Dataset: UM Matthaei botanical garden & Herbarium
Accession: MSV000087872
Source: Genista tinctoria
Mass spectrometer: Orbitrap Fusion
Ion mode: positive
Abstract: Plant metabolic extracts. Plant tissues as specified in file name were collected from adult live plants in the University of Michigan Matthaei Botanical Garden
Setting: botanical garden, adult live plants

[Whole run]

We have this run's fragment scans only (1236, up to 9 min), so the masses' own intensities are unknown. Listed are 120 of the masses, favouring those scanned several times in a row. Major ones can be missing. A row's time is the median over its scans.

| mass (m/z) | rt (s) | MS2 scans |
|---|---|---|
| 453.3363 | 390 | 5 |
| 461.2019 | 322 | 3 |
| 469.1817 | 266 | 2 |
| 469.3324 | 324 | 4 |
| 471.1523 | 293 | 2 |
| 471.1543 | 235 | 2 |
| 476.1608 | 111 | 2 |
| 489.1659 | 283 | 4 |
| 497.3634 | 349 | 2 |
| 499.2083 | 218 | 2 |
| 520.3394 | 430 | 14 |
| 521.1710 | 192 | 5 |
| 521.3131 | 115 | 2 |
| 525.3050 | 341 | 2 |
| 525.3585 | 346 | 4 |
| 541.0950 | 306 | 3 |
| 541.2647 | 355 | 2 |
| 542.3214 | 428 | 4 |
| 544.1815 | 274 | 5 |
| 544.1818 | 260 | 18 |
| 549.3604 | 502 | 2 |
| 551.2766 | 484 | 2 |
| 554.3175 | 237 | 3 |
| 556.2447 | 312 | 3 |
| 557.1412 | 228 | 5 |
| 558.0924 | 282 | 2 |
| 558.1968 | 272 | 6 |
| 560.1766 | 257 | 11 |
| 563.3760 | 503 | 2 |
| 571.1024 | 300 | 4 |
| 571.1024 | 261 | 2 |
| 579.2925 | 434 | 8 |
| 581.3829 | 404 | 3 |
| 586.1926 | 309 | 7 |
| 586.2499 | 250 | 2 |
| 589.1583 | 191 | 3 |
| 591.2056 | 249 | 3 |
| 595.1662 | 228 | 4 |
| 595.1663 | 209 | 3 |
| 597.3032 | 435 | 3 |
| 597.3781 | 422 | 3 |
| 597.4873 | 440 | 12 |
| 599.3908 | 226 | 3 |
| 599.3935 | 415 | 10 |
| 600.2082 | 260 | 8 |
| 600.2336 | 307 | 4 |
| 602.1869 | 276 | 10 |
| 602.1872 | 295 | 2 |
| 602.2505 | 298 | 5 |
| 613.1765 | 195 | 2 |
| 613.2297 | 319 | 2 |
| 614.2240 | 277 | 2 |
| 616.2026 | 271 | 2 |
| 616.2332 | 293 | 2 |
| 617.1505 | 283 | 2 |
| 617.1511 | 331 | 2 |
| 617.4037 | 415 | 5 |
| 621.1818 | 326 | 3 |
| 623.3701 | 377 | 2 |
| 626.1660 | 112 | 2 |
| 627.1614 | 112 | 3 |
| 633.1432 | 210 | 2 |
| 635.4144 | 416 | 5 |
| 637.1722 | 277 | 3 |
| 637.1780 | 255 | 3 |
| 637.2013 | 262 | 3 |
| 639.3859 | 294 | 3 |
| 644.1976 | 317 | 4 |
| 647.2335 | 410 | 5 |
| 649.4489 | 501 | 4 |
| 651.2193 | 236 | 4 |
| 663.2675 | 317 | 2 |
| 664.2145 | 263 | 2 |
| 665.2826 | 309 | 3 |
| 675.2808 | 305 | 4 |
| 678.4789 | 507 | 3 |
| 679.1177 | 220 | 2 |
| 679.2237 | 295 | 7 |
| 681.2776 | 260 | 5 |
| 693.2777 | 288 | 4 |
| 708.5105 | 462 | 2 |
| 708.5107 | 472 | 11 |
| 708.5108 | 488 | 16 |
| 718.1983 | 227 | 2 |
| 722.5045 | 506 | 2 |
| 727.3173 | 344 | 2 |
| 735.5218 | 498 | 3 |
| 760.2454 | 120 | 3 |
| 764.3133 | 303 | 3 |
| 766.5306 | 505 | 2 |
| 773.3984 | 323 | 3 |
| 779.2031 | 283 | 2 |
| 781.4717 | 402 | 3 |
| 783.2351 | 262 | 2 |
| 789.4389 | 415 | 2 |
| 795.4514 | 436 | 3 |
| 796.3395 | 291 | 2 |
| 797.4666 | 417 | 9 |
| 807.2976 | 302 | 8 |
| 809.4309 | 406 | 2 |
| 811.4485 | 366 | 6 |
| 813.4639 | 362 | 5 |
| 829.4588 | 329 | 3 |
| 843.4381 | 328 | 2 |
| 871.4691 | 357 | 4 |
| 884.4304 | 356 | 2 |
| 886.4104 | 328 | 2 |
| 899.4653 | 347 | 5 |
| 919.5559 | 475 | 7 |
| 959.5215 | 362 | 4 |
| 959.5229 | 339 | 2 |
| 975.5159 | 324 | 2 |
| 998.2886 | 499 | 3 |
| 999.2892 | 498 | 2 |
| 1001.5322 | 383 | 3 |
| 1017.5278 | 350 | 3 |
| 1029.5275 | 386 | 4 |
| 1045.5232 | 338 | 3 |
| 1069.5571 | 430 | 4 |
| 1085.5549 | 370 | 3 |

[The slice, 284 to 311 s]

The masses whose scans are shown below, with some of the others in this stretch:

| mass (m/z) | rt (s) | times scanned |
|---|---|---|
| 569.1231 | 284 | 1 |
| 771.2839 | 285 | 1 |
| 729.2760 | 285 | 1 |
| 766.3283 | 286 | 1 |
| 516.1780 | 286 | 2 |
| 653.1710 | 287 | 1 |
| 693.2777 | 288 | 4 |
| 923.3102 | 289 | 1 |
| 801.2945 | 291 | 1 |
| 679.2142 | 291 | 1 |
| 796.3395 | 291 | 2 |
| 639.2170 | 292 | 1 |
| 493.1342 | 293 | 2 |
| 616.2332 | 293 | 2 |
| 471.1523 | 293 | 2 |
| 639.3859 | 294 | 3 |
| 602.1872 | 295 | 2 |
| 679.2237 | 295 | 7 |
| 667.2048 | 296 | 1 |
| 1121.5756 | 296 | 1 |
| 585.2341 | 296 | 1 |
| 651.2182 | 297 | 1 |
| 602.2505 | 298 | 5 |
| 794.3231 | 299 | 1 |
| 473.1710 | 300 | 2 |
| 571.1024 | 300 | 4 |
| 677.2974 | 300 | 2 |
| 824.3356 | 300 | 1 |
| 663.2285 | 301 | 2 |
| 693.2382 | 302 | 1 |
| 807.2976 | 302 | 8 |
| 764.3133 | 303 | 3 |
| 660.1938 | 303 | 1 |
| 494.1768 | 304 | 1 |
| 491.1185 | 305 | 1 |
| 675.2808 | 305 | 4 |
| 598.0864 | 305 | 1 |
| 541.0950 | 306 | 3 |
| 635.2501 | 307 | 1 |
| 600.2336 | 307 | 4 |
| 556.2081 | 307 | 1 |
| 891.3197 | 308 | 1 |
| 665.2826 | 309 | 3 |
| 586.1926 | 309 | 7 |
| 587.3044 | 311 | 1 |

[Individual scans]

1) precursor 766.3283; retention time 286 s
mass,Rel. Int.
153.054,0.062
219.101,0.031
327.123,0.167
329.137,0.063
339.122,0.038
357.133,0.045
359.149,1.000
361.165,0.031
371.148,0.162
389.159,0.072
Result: C37H52NO16+; most likely C37H48O16 as [M+NH4]+. No structure assigned. Estimated probability 0.98.
Annotated peaks: 153.054 = C8H9O3+; 327.123 = C19H19O5+; 329.137 = C19H21O5+; 357.133 = C20H21O6+; 359.149 = C20H23O6+; 371.148 = C21H23O6+; 389.159 = C21H25O7+

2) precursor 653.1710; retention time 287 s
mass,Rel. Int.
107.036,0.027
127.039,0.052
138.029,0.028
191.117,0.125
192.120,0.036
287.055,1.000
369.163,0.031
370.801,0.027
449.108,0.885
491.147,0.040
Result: C29H33O17+; most likely C29H32O17 as [M+H]+. No structure assigned. Estimated probability 0.92.
Annotated peaks: 127.039 = C6H7O3+; 287.055 = C15H11O6+; 449.108 = C21H21O11+
Possible structures for C29H32O17 [M+H]+ (probability): CC(=O)OCC1OC(Oc2c(-c3ccc(O)cc3)oc3cc(OC4OC(CO)C(O)C(O)C4O)cc(O)c3c2=O)C(O)C(O)C1O, p=0.28; Luteolin 7-(6'''-acetylallosyl-(1->2)-glucoside), CC(=O)OCC1OC(OC2C(Oc3cc(O)c4c(=O)cc(-c5ccc(O)c(O)c5)oc4c3)OC(CO)C(O)C2O)C(O)C(O)C1O, p=0.07; other, p=0.65

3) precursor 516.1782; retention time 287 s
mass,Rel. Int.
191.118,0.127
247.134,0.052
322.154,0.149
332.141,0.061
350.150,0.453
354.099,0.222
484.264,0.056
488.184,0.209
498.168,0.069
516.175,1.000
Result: Mass differences fit H2O to 498.168, CO to 488.184.

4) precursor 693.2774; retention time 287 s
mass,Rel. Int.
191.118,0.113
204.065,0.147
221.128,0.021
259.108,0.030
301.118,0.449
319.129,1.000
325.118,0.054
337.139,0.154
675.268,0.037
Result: C35H41N4O11+; most likely C35H40N4O11 as [M+H]+. No structure assigned. Estimated probability 0.74.
Annotated peaks: 191.118 = C11H15N2O+; 204.065 = C11H10NO3+; 301.118 = C16H17N2O4+; 319.129 = C16H19N2O5+; 325.118 = C18H17N2O4+; 337.139 = C16H21N2O6+
Possible structures for C35H40N4O11 [M+H]+ (probability): COC(=O)C1C(=O)c2c([nH]c(Cc3[nH]c(C=O)c(C)c3CCO)c2C)C1c1[nH]c(C=C2NC(=O)C(C(O)CO)=C2CO)c(C)c1CCC(=O)O (in silico), p=0.11; other, p=0.89

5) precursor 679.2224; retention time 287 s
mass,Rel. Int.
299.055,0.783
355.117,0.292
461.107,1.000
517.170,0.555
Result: C32H39O16+; most likely C32H38O16 as [M+H]+. No structure assigned. Estimated probability 0.98.
Annotated peaks: 299.055 = C16H11O6+; 355.117 = C20H19O6+; 461.107 = C22H21O11+; 517.170 = C26H29O11+

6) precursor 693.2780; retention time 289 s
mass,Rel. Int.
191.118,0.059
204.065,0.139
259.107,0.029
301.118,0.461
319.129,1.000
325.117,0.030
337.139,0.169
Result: Best ion formula, uncertain: C35H41N4O11+. Estimated probability 0.74.
Annotated peaks: 191.118 = C11H15N2O+; 204.065 = C11H10NO3+; 301.118 = C16H17N2O4+; 319.129 = C16H19N2O5+; 337.139 = C16H21N2O6+

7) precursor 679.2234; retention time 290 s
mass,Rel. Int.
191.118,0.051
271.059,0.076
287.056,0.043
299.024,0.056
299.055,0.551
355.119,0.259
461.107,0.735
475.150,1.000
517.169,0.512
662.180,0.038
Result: C32H39O16+; most likely C32H38O16 as [M+H]+. No structure assigned. Estimated probability 0.95.
Annotated peaks: 271.059 = C15H11O5+; 287.056 = C15H11O6+; 299.024 = C8H11O12+; 299.055 = C16H11O6+; 355.119 = C20H19O6+; 461.107 = C22H21O11+; 517.169 = C26H29O11+

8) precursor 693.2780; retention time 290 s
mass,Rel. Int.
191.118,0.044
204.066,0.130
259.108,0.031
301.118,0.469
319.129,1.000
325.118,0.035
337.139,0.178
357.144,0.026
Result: Best ion formula, uncertain: C35H41N4O11+. Estimated probability 0.74.
Annotated peaks: 191.118 = C11H15N2O+; 204.066 = C11H10NO3+; 301.118 = C16H17N2O4+; 319.129 = C16H19N2O5+; 337.139 = C16H21N2O6+

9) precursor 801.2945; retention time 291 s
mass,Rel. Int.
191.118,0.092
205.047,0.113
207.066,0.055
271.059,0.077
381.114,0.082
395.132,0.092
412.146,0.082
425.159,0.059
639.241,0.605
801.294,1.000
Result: C38H50NaO17+; most likely C38H50O17 as [M+Na]+. No structure assigned. Estimated probability 0.97.
Annotated peaks: 205.047 = C9H10NaO4+; 207.066 = C11H11O4+; 381.114 = C25H17O4+; 412.146 = C30H20O2+•; 639.241 = C32H40NaO12+; 801.294 = precursor
Possible structures for C38H50O17 [M+Na]+ (probability): COc1cc(C2Oc3c(OC)cc(CCCO)cc3C2CO)cc(OC)c1OC(CO)C(O)c1cc(OC)c(OC2OC(CO)C(O)C(O)C2O)c(OC)c1 (in silico), p=0.14; other, p=0.86

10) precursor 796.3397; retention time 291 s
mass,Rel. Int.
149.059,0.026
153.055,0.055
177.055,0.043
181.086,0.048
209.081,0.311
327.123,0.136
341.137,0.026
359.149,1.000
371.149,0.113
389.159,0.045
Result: Comes out with scan 9, and the two masses fit one molecule, C38H50O17, as [M+Na]+ there and [M+NH4]+ here. That would make the ion C38H54NO17+.
Annotated peaks: 153.055 = C8H9O3+; 177.055 = C10H9O3+; 181.086 = C10H13O3+; 209.081 = C11H13O4+; 327.123 = C19H19O5+; 359.149 = C20H23O6+; 371.149 = C21H23O6+; 389.159 = C21H25O7+

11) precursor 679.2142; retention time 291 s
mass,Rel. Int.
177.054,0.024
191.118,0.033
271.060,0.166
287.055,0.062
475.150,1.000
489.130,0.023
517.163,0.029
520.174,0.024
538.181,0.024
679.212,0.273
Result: Best ion formula, uncertain: C34H40KO12+. Another ion of the same compound would help confirm this. Estimated probability 0.62.
Annotated peaks: 271.060 = C15H11O5+; 287.055 = C15H11O6+; 475.150 = C26H28KO6+; 679.212 = precursor

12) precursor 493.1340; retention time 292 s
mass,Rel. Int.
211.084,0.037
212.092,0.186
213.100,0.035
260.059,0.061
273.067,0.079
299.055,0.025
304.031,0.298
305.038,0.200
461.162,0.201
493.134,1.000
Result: Best ion formula, uncertain: C21H26NaO12+. A better scan would help confirm this.

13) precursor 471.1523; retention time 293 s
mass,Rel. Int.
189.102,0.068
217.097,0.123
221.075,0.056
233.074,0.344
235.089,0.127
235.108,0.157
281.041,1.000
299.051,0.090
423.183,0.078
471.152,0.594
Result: Best ion formula, uncertain: C23H27N4O3S2+. Estimated probability 0.64.
Annotated peaks: 189.102 = C11H13N2O+; 217.097 = C12H13N2O2+; 221.075 = C11H13N2OS+; 233.074 = C12H13N2OS+; 235.108 = C12H15N2O3+; 299.051 = C12H15N2O3S2+; 423.183 = C23H27N4O2S+ (loss of OS); 471.152 = precursor

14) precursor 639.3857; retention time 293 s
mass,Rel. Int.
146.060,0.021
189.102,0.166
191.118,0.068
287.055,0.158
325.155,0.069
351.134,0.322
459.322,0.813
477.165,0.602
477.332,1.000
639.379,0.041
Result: C36H56NaO8+; most likely C36H56O8 as [M+Na]+. No structure assigned. Another ion of the same compound would help confirm this. Estimated probability 0.75.
Annotated peaks: 287.055 = C15H11O6+; 459.322 = C30H44NaO2+; 477.332 = C30H46NaO3+

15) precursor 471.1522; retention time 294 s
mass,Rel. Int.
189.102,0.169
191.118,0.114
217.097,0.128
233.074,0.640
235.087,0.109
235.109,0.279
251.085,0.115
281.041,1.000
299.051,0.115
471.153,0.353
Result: Best ion formula, uncertain: C23H27N4O3S2+. Estimated probability 0.64.
Annotated peaks: 189.102 = C11H13N2O+; 191.118 = C11H15N2O+; 217.097 = C12H13N2O2+; 233.074 = C12H13N2OS+; 235.109 = C15H13N3+•; 299.051 = C12H15N2O3S2+; 471.153 = precursor

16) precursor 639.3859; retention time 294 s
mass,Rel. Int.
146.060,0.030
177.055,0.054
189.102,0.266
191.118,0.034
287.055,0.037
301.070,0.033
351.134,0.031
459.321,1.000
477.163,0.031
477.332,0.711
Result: Best ion formula, uncertain: C36H56NaO8+. Another ion of the same compound would help confirm this. Estimated probability 0.88.
Annotated peaks: 177.055 = C10H9O3+; 459.321 = C30H44NaO2+; 477.332 = C30H46NaO3+

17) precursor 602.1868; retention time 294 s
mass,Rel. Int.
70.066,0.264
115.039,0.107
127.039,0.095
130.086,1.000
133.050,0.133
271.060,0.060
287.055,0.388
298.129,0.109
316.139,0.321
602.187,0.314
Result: Best ion formula, uncertain: C29H32NO13+. Estimated probability 0.59.
Annotated peaks: 70.066 = C4H8N+; 115.039 = C5H7O3+; 127.039 = C6H7O3+; 130.086 = C6H12NO2+; 133.050 = C5H9O4+; 271.060 = C15H11O5+; 287.055 = C15H11O6+; 298.129 = C14H20NO6+; 316.139 = C14H22NO7+; 602.187 = precursor

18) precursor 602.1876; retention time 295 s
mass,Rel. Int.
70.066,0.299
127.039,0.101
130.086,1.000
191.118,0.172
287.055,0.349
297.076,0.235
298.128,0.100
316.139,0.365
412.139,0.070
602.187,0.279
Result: Best ion formula, uncertain: C29H32NO13+. Estimated probability 0.59.
Annotated peaks: 70.066 = C4H8N+; 127.039 = C6H7O3+; 130.086 = C6H12NO2+; 287.055 = C15H11O6+; 297.076 = C17H13O5+; 298.128 = C14H20NO6+; 316.139 = C14H22NO7+; 412.139 = C22H22NO7+; 602.187 = precursor

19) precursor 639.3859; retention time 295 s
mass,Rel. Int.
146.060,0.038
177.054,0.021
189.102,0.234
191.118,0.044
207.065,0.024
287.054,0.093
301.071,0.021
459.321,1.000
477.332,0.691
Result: Best ion formula, uncertain: C36H56NaO8+. Another ion of the same compound would help confirm this. Estimated probability 0.86.
Annotated peaks: 287.054 = C15H11O6+; 459.321 = C30H44NaO2+; 477.332 = C30H46NaO3+

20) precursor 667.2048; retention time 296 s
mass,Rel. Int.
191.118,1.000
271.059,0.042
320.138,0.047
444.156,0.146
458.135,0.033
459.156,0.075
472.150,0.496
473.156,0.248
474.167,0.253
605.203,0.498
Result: C34H35O14+; most likely C34H34O14 as [M+H]+. No structure assigned. A better scan would help confirm this. Estimated probability 0.87.
Annotated peaks: 444.156 = C27H24O6+•; 472.150 = C28H24O7+•; 474.167 = C28H26O7+•; 605.203 = C33H33O11+ (loss of CH2O3)

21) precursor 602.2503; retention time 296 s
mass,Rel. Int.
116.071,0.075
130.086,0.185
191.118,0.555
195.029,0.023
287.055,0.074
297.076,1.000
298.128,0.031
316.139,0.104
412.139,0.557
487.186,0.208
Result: Best ion formula, uncertain: C33H36N3O8+. Estimated probability 0.61.
Annotated peaks: 116.071 = C5H10NO2+; 130.086 = C6H12NO2+; 191.118 = C11H15N2O+; 287.055 = C15H11O6+; 297.076 = C17H13O5+; 316.139 = C14H22NO7+; 412.139 = C22H22NO7+; 487.186 = C28H27N2O6+

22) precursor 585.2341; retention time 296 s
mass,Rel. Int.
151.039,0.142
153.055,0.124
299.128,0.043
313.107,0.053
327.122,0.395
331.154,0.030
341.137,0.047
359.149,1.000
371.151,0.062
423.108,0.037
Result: C31H37O11+; most likely C31H36O11 as [M+H]+. No structure assigned. Estimated probability 0.78.
Annotated peaks: 151.039 = C8H7O3+; 153.055 = C8H9O3+; 299.128 = C18H19O4+; 313.107 = C18H17O5+; 327.122 = C19H19O5+; 341.137 = C20H21O5+; 359.149 = C20H23O6+; 371.151 = C21H23O6+

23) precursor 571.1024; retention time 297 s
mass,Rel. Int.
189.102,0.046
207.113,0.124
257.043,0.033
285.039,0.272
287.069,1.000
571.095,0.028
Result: Best ion formula, uncertain: C25H24NaO14+. Another ion of the same compound would help confirm this. Estimated probability 0.52.
Annotated peaks: 285.039 = C15H9O6+

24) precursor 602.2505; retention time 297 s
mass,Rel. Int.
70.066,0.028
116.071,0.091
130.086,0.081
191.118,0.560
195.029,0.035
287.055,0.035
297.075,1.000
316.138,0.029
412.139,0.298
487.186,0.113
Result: Best ion formula, uncertain: C33H36N3O8+. Estimated probability 0.61.
Annotated peaks: 116.071 = C5H10NO2+; 130.086 = C6H12NO2+; 191.118 = C11H15N2O+; 297.075 = C17H13O5+; 412.139 = C22H22NO7+; 487.186 = C28H27N2O6+

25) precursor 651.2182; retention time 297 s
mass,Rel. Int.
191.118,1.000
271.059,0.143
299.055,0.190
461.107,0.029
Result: Formula candidates: C33H35N2O12+ 0.13.

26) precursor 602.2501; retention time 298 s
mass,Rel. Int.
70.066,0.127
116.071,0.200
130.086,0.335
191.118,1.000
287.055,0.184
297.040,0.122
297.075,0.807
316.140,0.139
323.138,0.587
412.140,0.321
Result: Best ion formula, uncertain: C33H36N3O8+. Estimated probability 0.61.
Annotated peaks: 70.066 = C4H8N+; 116.071 = C5H10NO2+; 130.086 = C6H12NO2+; 191.118 = C11H15N2O+; 287.055 = C15H11O6+; 297.040 = C16H9O6+; 297.075 = C17H13O5+; 316.140 = C14H22NO7+; 323.138 = C19H19N2O3+; 412.140 = C22H22NO7+

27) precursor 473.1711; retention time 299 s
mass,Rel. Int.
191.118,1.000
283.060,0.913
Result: C27H25N2O6+; most likely C27H24N2O6 as [M+H]+. No structure assigned. Estimated probability 0.72.
Annotated peaks: 191.118 = C11H15N2O+; 283.060 = C16H11O5+
Possible structures for C27H24N2O6 [M+H]+ (probability): O=c1cc(-c2ccc(O)cc2)oc2c(CN3CC4CC(C3)c3cccc(=O)n3C4)c(O)cc(O)c12 (in silico), p=0.17; other, p=0.83

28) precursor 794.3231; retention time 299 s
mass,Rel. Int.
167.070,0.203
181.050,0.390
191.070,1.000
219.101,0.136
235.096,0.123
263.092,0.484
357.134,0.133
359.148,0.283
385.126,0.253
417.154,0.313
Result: C38H52NO17+; most likely C38H48O17 as [M+NH4]+. No structure assigned. Estimated probability 0.90.
Annotated peaks: 167.070 = C9H11O3+; 181.050 = C9H9O4+; 191.070 = C11H11O3+; 219.101 = C13H15O3+; 235.096 = C13H15O4+; 263.092 = C14H15O5+; 357.134 = C20H21O6+; 359.148 = C20H23O6+; 417.154 = C22H25O8+

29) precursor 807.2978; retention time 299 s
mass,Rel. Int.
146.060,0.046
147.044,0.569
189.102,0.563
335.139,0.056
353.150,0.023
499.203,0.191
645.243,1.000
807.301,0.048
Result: Best ion formula, uncertain: C39H49O18+. What was isolated is the M+2 isotope of that ion.

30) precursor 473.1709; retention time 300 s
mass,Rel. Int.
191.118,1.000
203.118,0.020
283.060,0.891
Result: C27H25N2O6+; most likely C27H24N2O6 as [M+H]+. No structure assigned. Estimated probability 0.72.
Annotated peaks: 191.118 = C11H15N2O+; 283.060 = C16H11O5+
Possible structures for C27H24N2O6 [M+H]+ (probability): O=c1cc(-c2ccc(O)cc2)oc2c(CN3CC4CC(C3)c3cccc(=O)n3C4)c(O)cc(O)c12 (in silico), p=0.17; other, p=0.83

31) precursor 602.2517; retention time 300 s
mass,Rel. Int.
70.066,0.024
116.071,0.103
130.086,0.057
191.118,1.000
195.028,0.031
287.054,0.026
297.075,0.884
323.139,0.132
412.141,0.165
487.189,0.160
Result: Best ion formula, uncertain: C33H36N3O8+. Estimated probability 0.61.
Annotated peaks: 116.071 = C5H10NO2+; 130.086 = C6H12NO2+; 191.118 = C11H15N2O+; 297.075 = C17H13O5+; 323.139 = C19H19N2O3+; 412.141 = C22H22NO7+; 487.189 = C31H25N3O3+•

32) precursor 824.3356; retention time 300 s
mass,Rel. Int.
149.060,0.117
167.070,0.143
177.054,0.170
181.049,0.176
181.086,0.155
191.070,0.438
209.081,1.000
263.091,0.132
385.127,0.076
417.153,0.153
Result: C39H54NO18+; most likely C39H50O18 as [M+NH4]+. No structure assigned. Estimated probability 0.97. Class: Lignan glycosides.
Annotated peaks: 149.060 = C9H9O2+; 167.070 = C9H11O3+; 177.054 = C10H9O3+; 181.049 = C9H9O4+; 181.086 = C10H13O3+; 191.070 = C11H11O3+; 209.081 = C11H13O4+; 263.091 = C14H15O5+; 385.127 = C21H21O7+; 417.153 = C22H25O8+
Possible structures for C39H50O18 [M+NH4]+ (probability): COc1cc(C2OCC3C(c4cc(OC)c(OC(CO)C(O)c5cc(OC)c(OC6OC(CO)C(O)C(O)C6O)c(OC)c5)c(OC)c4)OCC23)cc(OC)c1O, p=0.09; COc1cc(C(O)C(CO)Oc2c(OC)cc(C3OCC4C(c5cc(OC)c(OC6OC(CO)C(O)C(O)C6O)c(OC)c5)OCC34)cc2OC)cc(OC)c1O, p=0.07; other, p=0.84

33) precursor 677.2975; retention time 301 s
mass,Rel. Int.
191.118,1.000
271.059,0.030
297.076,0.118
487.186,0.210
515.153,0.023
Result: No annotation.

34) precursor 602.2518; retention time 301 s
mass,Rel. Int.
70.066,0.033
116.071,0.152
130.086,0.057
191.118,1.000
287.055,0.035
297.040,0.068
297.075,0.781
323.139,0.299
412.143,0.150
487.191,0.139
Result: Best ion formula, uncertain: C33H36N3O8+. Estimated probability 0.61.
Annotated peaks: 116.071 = C5H10NO2+; 130.086 = C6H12NO2+; 191.118 = C11H15N2O+; 297.040 = C16H9O6+; 297.075 = C17H13O5+; 323.139 = C19H19N2O3+; 412.143 = C25H20N2O4+•; 487.191 = C31H25N3O3+•

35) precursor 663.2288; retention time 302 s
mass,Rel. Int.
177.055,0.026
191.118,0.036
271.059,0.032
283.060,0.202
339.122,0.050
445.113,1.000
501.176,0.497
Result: C32H39O15+; most likely C32H38O15 as [M+H]+. No structure assigned. Estimated probability 0.99. Class: Isoflavonoids.
Annotated peaks: 283.060 = C16H11O5+; 339.122 = C20H19O5+; 445.113 = C22H21O10+; 501.176 = C26H29O10+

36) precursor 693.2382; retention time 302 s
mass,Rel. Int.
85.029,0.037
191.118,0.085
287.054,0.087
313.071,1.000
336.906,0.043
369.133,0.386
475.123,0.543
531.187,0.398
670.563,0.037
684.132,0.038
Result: C33H41O16+; most likely C33H40O16 as [M+H]+. No structure assigned. Estimated probability 0.95.
Annotated peaks: 313.071 = C17H13O6+; 369.133 = C21H21O6+; 475.123 = C23H23O11+; 531.187 = C27H31O11+

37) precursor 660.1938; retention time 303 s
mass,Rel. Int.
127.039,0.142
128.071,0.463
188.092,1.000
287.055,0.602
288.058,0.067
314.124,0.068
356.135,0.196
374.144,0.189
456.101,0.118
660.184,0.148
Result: Formula candidates: C31H34NO15+ 0.53. Under C31H34NO15+: assigned ions: 456.101 C15H22NO15+, 374.144 C16H24NO9+, 356.135 C16H22NO8+, 314.124 C14H20NO7+, 287.055 C15H11O6+, 188.092 C8H14NO4+, 127.039 C6H7O3+.

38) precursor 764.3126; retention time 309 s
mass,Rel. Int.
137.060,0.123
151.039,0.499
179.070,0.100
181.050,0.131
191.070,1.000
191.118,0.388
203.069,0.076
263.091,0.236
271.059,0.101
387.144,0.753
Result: [M+NH4]+ of C37H46O16; a weak lead is COc1cc(C2OC(c3cc(OC)c(OC(CO)C(O)c4ccc(OC5OC(CO)C(O)C(O)C5O)c(OC)c4)c(OC)c3)C3COCC23)ccc1O or something close to it. Estimated probability 0.52.
Annotated peaks: 137.060 = C8H9O2+; 151.039 = C8H7O3+; 179.070 = C10H11O3+; 181.050 = C9H9O4+; 191.070 = C11H11O3+; 263.091 = C14H15O5+; 271.059 = C15H11O5+; 387.144 = C21H23O7+

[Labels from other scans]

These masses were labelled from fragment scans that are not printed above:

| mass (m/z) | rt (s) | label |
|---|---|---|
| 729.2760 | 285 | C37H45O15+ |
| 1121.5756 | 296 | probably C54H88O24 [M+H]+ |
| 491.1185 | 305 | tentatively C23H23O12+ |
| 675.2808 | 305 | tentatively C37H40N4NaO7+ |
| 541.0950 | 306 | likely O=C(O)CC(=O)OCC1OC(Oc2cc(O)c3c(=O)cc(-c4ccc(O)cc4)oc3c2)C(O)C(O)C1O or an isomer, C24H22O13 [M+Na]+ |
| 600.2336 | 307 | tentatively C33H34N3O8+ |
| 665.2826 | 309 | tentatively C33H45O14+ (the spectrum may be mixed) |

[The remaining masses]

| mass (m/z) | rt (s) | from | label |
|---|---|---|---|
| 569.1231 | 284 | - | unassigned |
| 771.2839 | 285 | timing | probably [M+Na]+ of the molecule that gives 766.3283 (C37H48O16) |
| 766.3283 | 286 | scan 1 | probably C37H48O16 [M+NH4]+ |
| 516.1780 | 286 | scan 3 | unassigned |
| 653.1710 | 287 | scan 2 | probably C29H32O17 [M+H]+ |
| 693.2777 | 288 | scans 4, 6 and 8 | probably C35H40N4O11 [M+H]+ |
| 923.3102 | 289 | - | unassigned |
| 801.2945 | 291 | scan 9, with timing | probably [M+Na]+ of the molecule that gives 796.3395 (C38H50O17) |
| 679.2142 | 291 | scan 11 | tentatively C34H40KO12+ |
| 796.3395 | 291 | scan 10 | probably C38H50O17 [M+NH4]+ |
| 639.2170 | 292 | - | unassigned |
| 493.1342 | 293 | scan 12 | tentatively C21H26NaO12+ |
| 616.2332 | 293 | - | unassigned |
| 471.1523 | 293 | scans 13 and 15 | tentatively C23H27N4O3S2+ |
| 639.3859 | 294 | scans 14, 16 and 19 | probably C36H56O8 [M+Na]+ |
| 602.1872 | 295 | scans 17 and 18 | tentatively C29H32NO13+ |
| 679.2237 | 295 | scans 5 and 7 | probably C32H38O16 [M+H]+ |
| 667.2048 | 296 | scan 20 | probably C34H34O14 [M+H]+ |
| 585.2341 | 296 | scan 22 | probably C31H36O11 [M+H]+ |
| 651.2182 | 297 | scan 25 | unassigned |
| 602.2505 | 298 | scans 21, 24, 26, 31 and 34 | tentatively C33H36N3O8+ |
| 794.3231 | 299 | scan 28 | probably C38H48O17 [M+NH4]+ |
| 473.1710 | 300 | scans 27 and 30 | probably C27H24N2O6 [M+H]+ |
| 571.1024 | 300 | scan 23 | tentatively C25H24NaO14+ |
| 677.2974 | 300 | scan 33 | unassigned |
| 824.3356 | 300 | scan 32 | probably C39H50O18 [M+NH4]+ |
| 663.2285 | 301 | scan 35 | probably C32H38O15 [M+H]+ |
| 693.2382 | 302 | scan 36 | probably C33H40O16 [M+H]+ |
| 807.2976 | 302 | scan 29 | perhaps an isotope peak of C39H49O18+ |
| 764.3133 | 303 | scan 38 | tentatively COc1cc(C2OC(c3cc(OC)c(OC(CO)C(O)c4ccc(OC5OC(CO)C(O)C(O)C5O)c(OC)c4)c(OC)c3)C3COCC23)ccc1O or an isomer, C37H46O16 [M+NH4]+ |
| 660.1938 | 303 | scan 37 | unassigned |
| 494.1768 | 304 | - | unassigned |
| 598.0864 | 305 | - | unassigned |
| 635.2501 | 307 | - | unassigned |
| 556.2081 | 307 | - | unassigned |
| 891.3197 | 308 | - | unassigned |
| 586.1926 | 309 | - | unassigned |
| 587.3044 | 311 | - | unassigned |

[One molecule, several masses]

- At 286 s, 2 masses probably come from one molecule, C37H48O16: 766.3283 [M+NH4]+ and 771.2839 [M+Na]+.
- At 291 s, 2 masses probably come from one molecule, C38H50O17: 796.3395 [M+NH4]+ and 801.2945 [M+Na]+.